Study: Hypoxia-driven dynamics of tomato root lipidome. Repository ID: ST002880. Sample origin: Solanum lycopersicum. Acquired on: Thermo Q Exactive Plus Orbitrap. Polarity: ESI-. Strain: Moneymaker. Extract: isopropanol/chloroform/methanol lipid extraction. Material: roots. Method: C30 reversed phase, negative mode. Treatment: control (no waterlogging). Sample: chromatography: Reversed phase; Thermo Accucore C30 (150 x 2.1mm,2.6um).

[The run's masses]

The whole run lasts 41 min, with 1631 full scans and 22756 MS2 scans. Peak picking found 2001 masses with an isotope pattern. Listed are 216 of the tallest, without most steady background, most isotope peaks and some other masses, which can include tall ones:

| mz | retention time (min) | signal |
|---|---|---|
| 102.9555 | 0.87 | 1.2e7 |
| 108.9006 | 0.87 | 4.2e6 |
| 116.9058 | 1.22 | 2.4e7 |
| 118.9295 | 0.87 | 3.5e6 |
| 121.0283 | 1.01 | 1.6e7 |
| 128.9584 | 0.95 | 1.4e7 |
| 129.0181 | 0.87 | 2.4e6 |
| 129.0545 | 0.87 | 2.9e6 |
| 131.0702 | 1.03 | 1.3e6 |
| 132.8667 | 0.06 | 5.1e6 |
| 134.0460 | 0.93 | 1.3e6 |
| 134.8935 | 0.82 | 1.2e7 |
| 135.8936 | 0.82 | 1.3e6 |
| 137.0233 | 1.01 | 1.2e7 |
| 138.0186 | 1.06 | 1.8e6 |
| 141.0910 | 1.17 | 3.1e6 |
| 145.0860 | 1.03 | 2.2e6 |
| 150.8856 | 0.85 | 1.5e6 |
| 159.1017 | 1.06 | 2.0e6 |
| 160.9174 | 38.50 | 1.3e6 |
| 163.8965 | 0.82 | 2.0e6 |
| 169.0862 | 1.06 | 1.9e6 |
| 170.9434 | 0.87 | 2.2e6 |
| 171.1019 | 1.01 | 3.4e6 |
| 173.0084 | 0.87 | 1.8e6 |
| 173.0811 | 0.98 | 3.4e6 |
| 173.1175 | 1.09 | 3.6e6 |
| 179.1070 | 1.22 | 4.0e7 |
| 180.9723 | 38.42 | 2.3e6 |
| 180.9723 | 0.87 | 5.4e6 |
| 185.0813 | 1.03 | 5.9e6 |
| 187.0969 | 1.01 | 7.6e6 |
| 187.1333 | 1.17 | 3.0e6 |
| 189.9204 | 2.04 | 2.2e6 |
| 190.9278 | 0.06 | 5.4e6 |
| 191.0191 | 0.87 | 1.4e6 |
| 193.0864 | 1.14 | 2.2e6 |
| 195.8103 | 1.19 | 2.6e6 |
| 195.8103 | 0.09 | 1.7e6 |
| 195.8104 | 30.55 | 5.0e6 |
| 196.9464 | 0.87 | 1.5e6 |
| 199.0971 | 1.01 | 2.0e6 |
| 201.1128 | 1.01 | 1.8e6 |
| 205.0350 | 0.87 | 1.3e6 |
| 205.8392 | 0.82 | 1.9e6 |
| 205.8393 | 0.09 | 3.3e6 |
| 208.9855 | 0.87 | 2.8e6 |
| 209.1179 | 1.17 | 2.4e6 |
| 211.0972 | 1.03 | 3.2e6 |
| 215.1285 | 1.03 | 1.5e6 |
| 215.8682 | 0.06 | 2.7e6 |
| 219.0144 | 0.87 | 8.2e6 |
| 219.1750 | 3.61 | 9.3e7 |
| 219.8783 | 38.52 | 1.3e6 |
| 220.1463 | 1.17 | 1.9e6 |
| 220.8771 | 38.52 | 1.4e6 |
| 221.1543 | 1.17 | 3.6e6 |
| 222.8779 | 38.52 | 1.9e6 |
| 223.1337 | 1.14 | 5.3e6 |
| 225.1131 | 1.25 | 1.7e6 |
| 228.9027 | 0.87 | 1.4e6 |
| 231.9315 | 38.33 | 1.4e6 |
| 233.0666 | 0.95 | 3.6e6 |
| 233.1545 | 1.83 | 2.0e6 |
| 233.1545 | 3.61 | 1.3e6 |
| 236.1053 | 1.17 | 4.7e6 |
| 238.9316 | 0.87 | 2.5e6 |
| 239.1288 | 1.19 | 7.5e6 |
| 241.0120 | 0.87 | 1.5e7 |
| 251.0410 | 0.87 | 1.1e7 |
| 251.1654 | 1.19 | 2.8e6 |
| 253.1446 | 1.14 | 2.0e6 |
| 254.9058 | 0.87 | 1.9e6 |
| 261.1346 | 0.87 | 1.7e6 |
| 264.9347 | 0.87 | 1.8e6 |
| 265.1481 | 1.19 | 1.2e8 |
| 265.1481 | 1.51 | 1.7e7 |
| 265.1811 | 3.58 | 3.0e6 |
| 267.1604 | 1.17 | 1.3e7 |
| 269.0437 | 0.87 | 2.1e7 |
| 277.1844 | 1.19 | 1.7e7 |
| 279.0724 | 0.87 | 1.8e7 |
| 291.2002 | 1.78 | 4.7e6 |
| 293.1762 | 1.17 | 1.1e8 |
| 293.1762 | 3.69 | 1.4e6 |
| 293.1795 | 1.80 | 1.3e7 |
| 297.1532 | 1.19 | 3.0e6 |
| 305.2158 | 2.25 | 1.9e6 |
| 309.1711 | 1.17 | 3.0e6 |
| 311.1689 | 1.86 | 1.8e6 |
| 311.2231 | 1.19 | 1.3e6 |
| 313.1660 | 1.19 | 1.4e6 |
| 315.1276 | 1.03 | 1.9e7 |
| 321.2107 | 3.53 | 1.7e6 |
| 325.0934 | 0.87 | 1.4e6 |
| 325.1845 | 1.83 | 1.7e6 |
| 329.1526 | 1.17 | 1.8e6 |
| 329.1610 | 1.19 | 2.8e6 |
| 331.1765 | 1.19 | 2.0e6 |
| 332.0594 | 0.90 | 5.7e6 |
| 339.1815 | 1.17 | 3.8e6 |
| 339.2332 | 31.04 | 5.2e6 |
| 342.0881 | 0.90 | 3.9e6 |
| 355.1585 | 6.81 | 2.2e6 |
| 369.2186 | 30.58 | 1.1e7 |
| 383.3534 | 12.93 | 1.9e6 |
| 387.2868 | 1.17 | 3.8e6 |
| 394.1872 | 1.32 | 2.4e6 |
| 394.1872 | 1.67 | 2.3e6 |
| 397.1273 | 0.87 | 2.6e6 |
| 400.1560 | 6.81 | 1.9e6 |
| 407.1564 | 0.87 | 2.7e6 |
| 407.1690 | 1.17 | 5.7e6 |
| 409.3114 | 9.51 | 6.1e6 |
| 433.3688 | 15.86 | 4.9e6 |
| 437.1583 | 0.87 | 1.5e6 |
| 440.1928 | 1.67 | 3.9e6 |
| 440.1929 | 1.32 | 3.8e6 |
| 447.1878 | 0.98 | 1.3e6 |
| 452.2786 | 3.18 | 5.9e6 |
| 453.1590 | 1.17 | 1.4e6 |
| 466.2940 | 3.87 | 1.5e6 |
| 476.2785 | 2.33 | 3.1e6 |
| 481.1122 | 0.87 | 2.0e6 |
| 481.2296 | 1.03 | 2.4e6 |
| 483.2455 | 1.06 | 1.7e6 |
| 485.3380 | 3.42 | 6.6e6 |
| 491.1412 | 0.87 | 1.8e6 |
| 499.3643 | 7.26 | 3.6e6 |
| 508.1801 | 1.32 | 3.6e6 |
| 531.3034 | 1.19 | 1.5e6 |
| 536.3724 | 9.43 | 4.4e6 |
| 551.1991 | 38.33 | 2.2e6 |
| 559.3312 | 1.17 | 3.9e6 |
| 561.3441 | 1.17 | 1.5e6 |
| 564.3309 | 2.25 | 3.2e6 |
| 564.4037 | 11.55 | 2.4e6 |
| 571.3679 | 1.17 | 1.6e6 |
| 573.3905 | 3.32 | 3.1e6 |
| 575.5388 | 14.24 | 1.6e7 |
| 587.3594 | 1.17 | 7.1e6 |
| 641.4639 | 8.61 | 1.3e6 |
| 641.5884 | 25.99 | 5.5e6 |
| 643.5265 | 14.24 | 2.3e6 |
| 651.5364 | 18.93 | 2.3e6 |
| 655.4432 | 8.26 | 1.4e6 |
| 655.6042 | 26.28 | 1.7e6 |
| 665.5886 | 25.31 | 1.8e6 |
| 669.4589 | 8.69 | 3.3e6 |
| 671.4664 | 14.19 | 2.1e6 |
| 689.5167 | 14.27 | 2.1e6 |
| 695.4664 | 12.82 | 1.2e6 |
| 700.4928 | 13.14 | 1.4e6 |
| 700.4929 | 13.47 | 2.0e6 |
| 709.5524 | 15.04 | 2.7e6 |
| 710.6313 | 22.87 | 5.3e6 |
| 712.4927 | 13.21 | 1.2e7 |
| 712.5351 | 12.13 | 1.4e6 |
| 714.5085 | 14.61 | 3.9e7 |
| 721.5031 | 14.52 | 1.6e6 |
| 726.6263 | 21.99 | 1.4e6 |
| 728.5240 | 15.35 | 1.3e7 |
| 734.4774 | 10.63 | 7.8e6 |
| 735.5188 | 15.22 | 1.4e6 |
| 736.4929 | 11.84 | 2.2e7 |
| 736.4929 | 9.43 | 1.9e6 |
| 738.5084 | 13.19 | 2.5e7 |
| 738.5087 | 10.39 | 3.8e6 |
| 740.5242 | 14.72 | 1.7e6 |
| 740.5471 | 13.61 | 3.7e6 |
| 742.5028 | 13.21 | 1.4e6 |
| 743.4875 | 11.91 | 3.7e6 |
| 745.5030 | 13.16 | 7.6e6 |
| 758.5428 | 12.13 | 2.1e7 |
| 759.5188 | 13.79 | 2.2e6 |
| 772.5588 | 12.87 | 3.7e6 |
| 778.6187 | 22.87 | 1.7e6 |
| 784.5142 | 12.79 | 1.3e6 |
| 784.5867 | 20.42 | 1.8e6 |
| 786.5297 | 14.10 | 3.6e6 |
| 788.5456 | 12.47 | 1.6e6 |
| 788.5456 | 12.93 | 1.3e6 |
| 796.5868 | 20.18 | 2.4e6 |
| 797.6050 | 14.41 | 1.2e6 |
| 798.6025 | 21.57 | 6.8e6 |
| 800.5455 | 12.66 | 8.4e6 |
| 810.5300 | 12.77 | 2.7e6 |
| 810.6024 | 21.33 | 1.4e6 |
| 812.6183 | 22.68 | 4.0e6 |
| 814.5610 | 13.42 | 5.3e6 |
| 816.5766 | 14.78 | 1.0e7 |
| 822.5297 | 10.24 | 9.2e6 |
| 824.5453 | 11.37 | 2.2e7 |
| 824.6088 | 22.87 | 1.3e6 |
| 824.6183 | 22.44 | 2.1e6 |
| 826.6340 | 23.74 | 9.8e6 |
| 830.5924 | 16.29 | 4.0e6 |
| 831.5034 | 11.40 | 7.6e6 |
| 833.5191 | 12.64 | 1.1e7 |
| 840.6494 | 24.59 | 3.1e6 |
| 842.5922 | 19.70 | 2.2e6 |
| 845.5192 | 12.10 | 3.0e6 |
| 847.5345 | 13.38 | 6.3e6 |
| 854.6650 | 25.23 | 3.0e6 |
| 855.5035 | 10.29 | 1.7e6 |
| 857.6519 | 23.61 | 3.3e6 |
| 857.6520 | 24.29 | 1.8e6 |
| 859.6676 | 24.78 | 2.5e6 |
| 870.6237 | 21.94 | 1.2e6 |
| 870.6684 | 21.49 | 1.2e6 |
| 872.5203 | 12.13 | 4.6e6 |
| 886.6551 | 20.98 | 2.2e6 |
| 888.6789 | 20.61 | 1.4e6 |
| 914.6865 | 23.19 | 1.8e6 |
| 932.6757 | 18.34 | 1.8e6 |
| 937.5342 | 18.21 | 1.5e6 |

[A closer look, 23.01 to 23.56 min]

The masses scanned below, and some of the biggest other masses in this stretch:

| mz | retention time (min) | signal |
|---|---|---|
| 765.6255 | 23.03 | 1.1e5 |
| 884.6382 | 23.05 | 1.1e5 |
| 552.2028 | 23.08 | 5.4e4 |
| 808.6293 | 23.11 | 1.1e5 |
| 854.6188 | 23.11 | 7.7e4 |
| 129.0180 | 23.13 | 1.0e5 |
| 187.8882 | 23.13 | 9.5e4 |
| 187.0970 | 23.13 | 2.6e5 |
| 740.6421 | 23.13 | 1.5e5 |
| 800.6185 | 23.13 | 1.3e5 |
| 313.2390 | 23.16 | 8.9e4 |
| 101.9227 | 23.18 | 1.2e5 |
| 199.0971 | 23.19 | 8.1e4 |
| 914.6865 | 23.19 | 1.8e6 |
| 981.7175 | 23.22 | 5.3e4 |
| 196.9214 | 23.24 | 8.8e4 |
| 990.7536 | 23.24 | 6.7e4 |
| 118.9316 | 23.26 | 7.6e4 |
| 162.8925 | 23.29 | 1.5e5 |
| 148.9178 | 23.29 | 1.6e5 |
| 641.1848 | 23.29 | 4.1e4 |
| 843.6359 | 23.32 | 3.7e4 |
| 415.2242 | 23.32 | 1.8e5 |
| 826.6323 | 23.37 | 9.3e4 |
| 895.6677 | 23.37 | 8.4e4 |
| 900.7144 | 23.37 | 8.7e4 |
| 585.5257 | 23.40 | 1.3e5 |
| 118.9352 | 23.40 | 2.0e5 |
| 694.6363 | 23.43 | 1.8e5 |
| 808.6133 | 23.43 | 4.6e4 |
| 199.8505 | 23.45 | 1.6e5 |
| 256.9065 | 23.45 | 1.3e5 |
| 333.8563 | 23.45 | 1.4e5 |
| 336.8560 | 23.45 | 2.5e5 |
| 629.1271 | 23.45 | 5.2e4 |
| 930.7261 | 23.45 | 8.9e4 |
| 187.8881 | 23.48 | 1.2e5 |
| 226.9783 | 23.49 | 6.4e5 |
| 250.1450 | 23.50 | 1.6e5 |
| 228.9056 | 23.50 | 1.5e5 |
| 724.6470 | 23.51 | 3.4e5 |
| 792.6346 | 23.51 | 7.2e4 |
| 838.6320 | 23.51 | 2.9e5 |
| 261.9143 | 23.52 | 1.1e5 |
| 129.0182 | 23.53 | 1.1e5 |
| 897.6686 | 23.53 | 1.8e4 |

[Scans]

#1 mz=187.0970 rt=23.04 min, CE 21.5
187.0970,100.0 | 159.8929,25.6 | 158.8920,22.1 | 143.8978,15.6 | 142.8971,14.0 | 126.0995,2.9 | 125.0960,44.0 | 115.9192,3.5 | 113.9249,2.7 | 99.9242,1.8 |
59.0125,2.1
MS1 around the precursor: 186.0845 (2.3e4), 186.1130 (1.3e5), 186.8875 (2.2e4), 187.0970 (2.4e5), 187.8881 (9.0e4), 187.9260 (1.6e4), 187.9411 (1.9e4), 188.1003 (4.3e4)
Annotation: Reads as inorganic or metal-containing ion. A better scan would help confirm this.

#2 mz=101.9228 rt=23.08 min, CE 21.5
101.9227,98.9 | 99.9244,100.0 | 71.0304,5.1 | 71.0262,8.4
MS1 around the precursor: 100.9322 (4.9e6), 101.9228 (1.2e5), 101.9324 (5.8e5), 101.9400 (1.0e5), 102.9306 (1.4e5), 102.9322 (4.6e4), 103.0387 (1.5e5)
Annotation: Reads as inorganic or metal-containing ion. A better scan would help confirm this. The spectrum may be mixed.

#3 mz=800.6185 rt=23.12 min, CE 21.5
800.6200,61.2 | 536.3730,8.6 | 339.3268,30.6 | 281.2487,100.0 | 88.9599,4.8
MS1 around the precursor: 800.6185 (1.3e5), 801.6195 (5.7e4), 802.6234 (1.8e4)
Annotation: C45H87NO8P-; most likely C45H88NO8P as [M-H]-. No structure assigned. Likely class: Glycerophospholipids.
Peak assignments: m/z 281.2487 C18H33O2-; m/z 339.3268 C22H43O2-; m/z 536.3730 C27H55NO7P-; m/z 800.6200 C45H87NO8P- (precursor)

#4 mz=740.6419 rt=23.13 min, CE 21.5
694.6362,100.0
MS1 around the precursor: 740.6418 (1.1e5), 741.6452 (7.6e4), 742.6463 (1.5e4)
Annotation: Ion formula C44H86NO7-; adduct and structure open. Likely class: Sphingolipids.
Peak assignments: m/z 694.6362 C43H84NO5-

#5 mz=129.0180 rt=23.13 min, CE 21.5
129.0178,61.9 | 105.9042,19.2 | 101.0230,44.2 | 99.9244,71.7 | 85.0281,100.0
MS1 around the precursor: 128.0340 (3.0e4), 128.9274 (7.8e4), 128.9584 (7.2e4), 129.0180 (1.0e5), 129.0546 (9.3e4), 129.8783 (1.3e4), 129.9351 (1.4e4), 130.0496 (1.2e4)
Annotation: Reads as inorganic or metal-containing ion. A better scan would help confirm this. The spectrum may be mixed.

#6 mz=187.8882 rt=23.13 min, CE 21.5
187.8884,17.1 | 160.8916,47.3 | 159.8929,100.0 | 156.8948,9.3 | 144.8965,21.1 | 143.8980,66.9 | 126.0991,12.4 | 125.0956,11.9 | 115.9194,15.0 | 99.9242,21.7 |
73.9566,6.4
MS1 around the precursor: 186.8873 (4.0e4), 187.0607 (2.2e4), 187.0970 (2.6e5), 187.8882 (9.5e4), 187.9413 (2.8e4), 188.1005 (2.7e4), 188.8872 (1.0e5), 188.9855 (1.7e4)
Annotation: Reads as inorganic or metal-containing ion.

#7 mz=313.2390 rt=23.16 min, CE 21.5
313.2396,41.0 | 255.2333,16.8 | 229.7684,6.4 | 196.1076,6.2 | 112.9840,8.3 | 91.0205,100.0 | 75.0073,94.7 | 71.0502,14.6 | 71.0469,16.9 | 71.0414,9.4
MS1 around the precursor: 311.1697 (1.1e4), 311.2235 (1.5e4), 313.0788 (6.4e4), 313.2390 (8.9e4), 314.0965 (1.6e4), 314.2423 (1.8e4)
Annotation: C18H33O4-; most likely C18H34O4 as [M-H]-. No structure assigned. Some main peaks are unassigned, so the spectrum may be mixed.

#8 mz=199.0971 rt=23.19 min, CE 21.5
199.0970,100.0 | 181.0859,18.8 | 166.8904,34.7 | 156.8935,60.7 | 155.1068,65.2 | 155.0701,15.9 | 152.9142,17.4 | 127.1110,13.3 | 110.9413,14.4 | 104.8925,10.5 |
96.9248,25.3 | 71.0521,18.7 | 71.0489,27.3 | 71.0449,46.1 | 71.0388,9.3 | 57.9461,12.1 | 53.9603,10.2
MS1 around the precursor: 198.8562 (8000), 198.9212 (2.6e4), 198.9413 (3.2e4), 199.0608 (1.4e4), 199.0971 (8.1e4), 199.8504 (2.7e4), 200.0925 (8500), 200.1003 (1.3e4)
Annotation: Mass differences fit H2O to 181.0859, CO2 to 155.1068.

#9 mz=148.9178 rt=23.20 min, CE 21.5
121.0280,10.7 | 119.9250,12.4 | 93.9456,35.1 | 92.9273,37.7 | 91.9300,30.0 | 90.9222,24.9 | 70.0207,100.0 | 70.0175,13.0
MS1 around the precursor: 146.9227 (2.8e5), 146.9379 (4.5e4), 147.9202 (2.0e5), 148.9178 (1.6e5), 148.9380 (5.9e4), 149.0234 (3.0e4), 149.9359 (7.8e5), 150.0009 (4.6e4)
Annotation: Reads as inorganic or metal-containing ion. A better scan would help confirm this.

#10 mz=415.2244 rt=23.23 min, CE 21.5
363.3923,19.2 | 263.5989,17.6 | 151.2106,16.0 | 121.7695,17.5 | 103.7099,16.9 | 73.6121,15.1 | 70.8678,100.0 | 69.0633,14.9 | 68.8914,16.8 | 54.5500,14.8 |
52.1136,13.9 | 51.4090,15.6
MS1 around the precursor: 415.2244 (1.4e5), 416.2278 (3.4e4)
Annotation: Ion formula probably C23H31N2O5-. Another ion of the same compound would help confirm this. Some main peaks are unassigned, so the spectrum may be mixed.

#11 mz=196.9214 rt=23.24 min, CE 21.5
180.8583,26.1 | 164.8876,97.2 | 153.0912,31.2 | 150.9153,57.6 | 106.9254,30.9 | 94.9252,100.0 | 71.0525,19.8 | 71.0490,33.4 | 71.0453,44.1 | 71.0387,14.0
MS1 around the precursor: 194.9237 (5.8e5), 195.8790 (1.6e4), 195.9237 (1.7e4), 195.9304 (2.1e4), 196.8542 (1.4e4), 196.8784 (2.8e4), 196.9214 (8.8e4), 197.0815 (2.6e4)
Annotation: Reads as inorganic or metal-containing ion.

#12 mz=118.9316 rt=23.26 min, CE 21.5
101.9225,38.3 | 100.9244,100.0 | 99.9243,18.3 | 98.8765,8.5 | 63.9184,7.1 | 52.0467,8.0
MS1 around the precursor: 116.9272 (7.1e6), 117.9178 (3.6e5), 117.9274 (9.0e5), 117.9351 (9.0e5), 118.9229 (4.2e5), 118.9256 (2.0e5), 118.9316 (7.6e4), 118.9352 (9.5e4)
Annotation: Reads as inorganic or metal-containing ion. The spectrum may be mixed.

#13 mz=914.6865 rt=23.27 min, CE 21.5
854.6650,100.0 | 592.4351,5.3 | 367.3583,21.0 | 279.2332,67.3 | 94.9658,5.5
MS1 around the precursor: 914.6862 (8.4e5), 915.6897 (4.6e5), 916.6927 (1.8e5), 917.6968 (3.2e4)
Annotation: The fragments point to phosphatidylcholine: PC 18:2_24:0, C50H96NO8P, [M+HCOO]-.
Peak assignments: m/z 279.2332 C18H31O2-; m/z 367.3583 C24H47O2-; m/z 592.4351 C31H63NO7P-; m/z 854.6650 C49H93NO8P-

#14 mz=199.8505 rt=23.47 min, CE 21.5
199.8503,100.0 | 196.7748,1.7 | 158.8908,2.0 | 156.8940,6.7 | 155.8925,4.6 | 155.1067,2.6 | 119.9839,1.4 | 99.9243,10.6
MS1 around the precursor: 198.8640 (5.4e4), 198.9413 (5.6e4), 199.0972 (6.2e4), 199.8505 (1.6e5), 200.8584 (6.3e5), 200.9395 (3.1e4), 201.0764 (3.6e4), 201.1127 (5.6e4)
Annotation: Reads as inorganic or metal-containing ion.

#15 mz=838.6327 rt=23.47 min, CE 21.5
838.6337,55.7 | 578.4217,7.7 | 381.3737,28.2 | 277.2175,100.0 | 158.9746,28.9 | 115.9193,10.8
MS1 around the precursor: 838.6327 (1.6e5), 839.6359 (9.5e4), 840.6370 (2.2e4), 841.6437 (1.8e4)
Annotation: Ion formula probably C48H89NO8P-. Likely class: Glycerophospholipids.
Peak assignments: m/z 277.2175 C18H29O2-; m/z 381.3737 C25H49O2-; m/z 838.6337 C48H89NO8P- (precursor)

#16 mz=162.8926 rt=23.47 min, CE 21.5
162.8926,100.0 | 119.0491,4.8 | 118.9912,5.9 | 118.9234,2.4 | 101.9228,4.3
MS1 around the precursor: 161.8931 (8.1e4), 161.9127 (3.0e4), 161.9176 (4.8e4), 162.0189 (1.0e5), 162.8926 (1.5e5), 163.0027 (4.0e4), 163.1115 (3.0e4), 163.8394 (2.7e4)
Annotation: Reads as inorganic or metal-containing ion. A better scan would help confirm this.

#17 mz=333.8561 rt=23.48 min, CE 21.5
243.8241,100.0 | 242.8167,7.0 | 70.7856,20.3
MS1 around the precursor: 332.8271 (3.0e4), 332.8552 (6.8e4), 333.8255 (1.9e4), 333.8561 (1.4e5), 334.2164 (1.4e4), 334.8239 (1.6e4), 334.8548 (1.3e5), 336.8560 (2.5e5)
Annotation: Reads as inorganic or metal-containing ion. A better scan would help confirm this.

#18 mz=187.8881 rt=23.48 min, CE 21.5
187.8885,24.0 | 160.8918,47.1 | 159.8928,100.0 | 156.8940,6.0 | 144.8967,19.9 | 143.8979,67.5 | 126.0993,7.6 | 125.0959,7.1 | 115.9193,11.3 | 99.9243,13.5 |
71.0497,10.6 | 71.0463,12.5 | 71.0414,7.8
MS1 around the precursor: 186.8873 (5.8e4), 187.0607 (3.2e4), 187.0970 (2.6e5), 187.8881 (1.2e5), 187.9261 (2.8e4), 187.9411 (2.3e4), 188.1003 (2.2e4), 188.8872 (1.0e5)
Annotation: Reads as inorganic or metal-containing ion.

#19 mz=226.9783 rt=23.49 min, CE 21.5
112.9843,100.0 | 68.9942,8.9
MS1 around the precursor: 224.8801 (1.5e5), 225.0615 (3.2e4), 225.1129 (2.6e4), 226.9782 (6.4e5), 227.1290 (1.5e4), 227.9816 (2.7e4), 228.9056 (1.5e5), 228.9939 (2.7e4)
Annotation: Reads as inorganic or metal-containing ion. A better scan would help confirm this.

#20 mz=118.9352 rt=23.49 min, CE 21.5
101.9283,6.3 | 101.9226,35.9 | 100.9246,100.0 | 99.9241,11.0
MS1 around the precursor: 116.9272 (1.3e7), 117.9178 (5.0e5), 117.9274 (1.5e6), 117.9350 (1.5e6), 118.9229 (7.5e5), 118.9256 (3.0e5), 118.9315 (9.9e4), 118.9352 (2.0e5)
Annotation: Reads as inorganic or metal-containing ion. The spectrum may be mixed.

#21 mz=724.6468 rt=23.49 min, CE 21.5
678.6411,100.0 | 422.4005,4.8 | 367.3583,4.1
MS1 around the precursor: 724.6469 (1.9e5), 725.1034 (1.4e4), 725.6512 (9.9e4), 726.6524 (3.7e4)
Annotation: Ion formula C44H86NO6-; adduct and structure open.
Peak assignments: m/z 367.3583 C24H47O2-; m/z 422.4005 C27H52NO2-; m/z 678.6411 C43H84NO4-

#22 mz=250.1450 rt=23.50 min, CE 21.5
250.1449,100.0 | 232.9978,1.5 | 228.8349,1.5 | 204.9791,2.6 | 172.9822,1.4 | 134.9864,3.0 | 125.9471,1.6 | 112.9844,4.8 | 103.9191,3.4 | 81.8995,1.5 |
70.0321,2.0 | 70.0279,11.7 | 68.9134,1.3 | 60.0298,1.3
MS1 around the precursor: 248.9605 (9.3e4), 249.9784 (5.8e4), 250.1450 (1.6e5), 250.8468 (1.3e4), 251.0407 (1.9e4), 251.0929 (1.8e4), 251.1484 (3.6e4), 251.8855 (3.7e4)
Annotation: Reads as inorganic or metal-containing ion. A better scan would help confirm this.

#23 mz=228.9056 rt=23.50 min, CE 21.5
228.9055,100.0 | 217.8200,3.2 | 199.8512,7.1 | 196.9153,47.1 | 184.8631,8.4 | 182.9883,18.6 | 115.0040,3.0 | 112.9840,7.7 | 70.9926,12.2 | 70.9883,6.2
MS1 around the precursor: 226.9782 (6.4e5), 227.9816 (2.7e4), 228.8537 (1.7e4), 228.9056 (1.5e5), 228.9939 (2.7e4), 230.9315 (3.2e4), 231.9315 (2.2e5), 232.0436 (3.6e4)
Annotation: Reads as inorganic or metal-containing ion.

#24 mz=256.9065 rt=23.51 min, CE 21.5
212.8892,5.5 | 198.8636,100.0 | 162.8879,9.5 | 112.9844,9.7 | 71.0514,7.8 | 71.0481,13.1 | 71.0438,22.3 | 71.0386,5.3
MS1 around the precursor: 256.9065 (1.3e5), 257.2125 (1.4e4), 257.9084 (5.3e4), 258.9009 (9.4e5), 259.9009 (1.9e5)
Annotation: Reads as inorganic or metal-containing ion. A better scan would help confirm this.

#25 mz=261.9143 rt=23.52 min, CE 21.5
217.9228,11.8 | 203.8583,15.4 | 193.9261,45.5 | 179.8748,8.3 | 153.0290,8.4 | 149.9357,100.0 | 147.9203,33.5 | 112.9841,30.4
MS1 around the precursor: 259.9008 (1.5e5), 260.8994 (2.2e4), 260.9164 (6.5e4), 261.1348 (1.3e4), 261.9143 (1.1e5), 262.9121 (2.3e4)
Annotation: Reads as inorganic or metal-containing ion.

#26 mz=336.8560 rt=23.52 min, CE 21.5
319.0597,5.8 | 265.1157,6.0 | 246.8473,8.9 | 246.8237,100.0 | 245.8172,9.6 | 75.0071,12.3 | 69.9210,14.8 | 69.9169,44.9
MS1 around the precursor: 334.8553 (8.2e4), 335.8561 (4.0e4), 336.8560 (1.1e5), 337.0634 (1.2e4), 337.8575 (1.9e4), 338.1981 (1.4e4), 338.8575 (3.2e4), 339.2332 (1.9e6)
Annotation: Reads as inorganic or metal-containing ion.

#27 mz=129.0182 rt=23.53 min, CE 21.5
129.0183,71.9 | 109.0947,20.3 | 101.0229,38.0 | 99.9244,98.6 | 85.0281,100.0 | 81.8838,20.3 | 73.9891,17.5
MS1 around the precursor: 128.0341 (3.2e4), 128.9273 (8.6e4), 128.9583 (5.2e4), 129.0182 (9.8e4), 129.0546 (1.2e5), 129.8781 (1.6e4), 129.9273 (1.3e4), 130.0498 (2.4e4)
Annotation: Reads as inorganic or metal-containing ion. A better scan would help confirm this. The spectrum may be mixed.

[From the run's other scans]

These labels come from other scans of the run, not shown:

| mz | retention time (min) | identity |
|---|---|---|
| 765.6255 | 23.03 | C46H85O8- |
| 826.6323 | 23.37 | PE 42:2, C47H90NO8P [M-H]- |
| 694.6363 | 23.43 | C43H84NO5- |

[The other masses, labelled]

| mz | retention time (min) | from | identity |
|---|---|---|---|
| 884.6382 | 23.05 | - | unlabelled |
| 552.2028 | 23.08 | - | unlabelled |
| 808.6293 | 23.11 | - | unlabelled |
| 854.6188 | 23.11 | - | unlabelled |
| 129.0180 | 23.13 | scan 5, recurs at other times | probably an inorganic or metal-containing ion (perhaps background, or a peak's tail) |
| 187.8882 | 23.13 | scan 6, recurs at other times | probably an inorganic or metal-containing ion (perhaps background, or a peak's tail) |
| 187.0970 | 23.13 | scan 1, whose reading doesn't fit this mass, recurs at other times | unlabelled (perhaps background, or a peak's tail) |
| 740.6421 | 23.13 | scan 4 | C44H86NO7- |
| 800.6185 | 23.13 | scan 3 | probably C45H88NO8P [M-H]- |
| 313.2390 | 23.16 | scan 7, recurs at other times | probably C18H34O4 [M-H]- (the spectrum may be mixed) (perhaps background, or a peak's tail) |
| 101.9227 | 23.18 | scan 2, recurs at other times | probably an inorganic or metal-containing ion (perhaps background, or a peak's tail) |
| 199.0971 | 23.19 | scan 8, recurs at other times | unlabelled (perhaps background, or a peak's tail) |
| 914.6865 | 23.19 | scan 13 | PC 18:2_24:0, C50H96NO8P [M+HCOO]- |
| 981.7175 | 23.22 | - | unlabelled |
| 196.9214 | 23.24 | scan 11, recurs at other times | probably an inorganic or metal-containing ion (perhaps background, or a peak's tail) |
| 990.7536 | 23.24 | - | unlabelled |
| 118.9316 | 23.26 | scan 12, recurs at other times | probably an inorganic or metal-containing ion (perhaps background, or a peak's tail) |
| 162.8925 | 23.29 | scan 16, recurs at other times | probably an inorganic or metal-containing ion (perhaps background, or a peak's tail) |
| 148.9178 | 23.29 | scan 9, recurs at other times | probably an inorganic or metal-containing ion (perhaps background, or a peak's tail) |
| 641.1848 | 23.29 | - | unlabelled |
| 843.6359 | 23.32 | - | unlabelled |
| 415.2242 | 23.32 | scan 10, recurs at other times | tentatively C23H31N2O5- (the spectrum may be mixed) (perhaps background, or a peak's tail) |
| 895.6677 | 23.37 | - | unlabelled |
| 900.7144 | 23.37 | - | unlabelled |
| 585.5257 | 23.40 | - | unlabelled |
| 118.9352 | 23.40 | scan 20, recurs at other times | probably an inorganic or metal-containing ion (perhaps background, or a peak's tail) |
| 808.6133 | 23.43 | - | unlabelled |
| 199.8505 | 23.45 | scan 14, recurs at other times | probably an inorganic or metal-containing ion (perhaps background, or a peak's tail) |
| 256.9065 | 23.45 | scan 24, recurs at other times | probably an inorganic or metal-containing ion (perhaps background, or a peak's tail) |
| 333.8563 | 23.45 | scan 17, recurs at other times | probably an inorganic or metal-containing ion (perhaps background, or a peak's tail) |
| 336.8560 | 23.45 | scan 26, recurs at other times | probably an inorganic or metal-containing ion (perhaps background, or a peak's tail) |
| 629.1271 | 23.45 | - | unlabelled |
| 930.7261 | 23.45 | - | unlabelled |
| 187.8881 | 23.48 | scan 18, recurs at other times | probably an inorganic or metal-containing ion (perhaps background, or a peak's tail) |
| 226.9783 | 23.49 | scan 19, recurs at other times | probably an inorganic or metal-containing ion (perhaps background, or a peak's tail) |
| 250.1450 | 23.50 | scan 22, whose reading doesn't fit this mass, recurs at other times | unlabelled (perhaps background, or a peak's tail) |
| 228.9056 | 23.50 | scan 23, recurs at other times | probably an inorganic or metal-containing ion (perhaps background, or a peak's tail) |
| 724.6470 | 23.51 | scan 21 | C44H86NO6- |
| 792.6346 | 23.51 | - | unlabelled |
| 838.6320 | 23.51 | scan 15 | tentatively C48H89NO8P- |
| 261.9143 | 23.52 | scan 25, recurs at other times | probably an inorganic or metal-containing ion (perhaps background, or a peak's tail) |
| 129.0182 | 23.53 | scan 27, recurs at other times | probably an inorganic or metal-containing ion (perhaps background, or a peak's tail) |
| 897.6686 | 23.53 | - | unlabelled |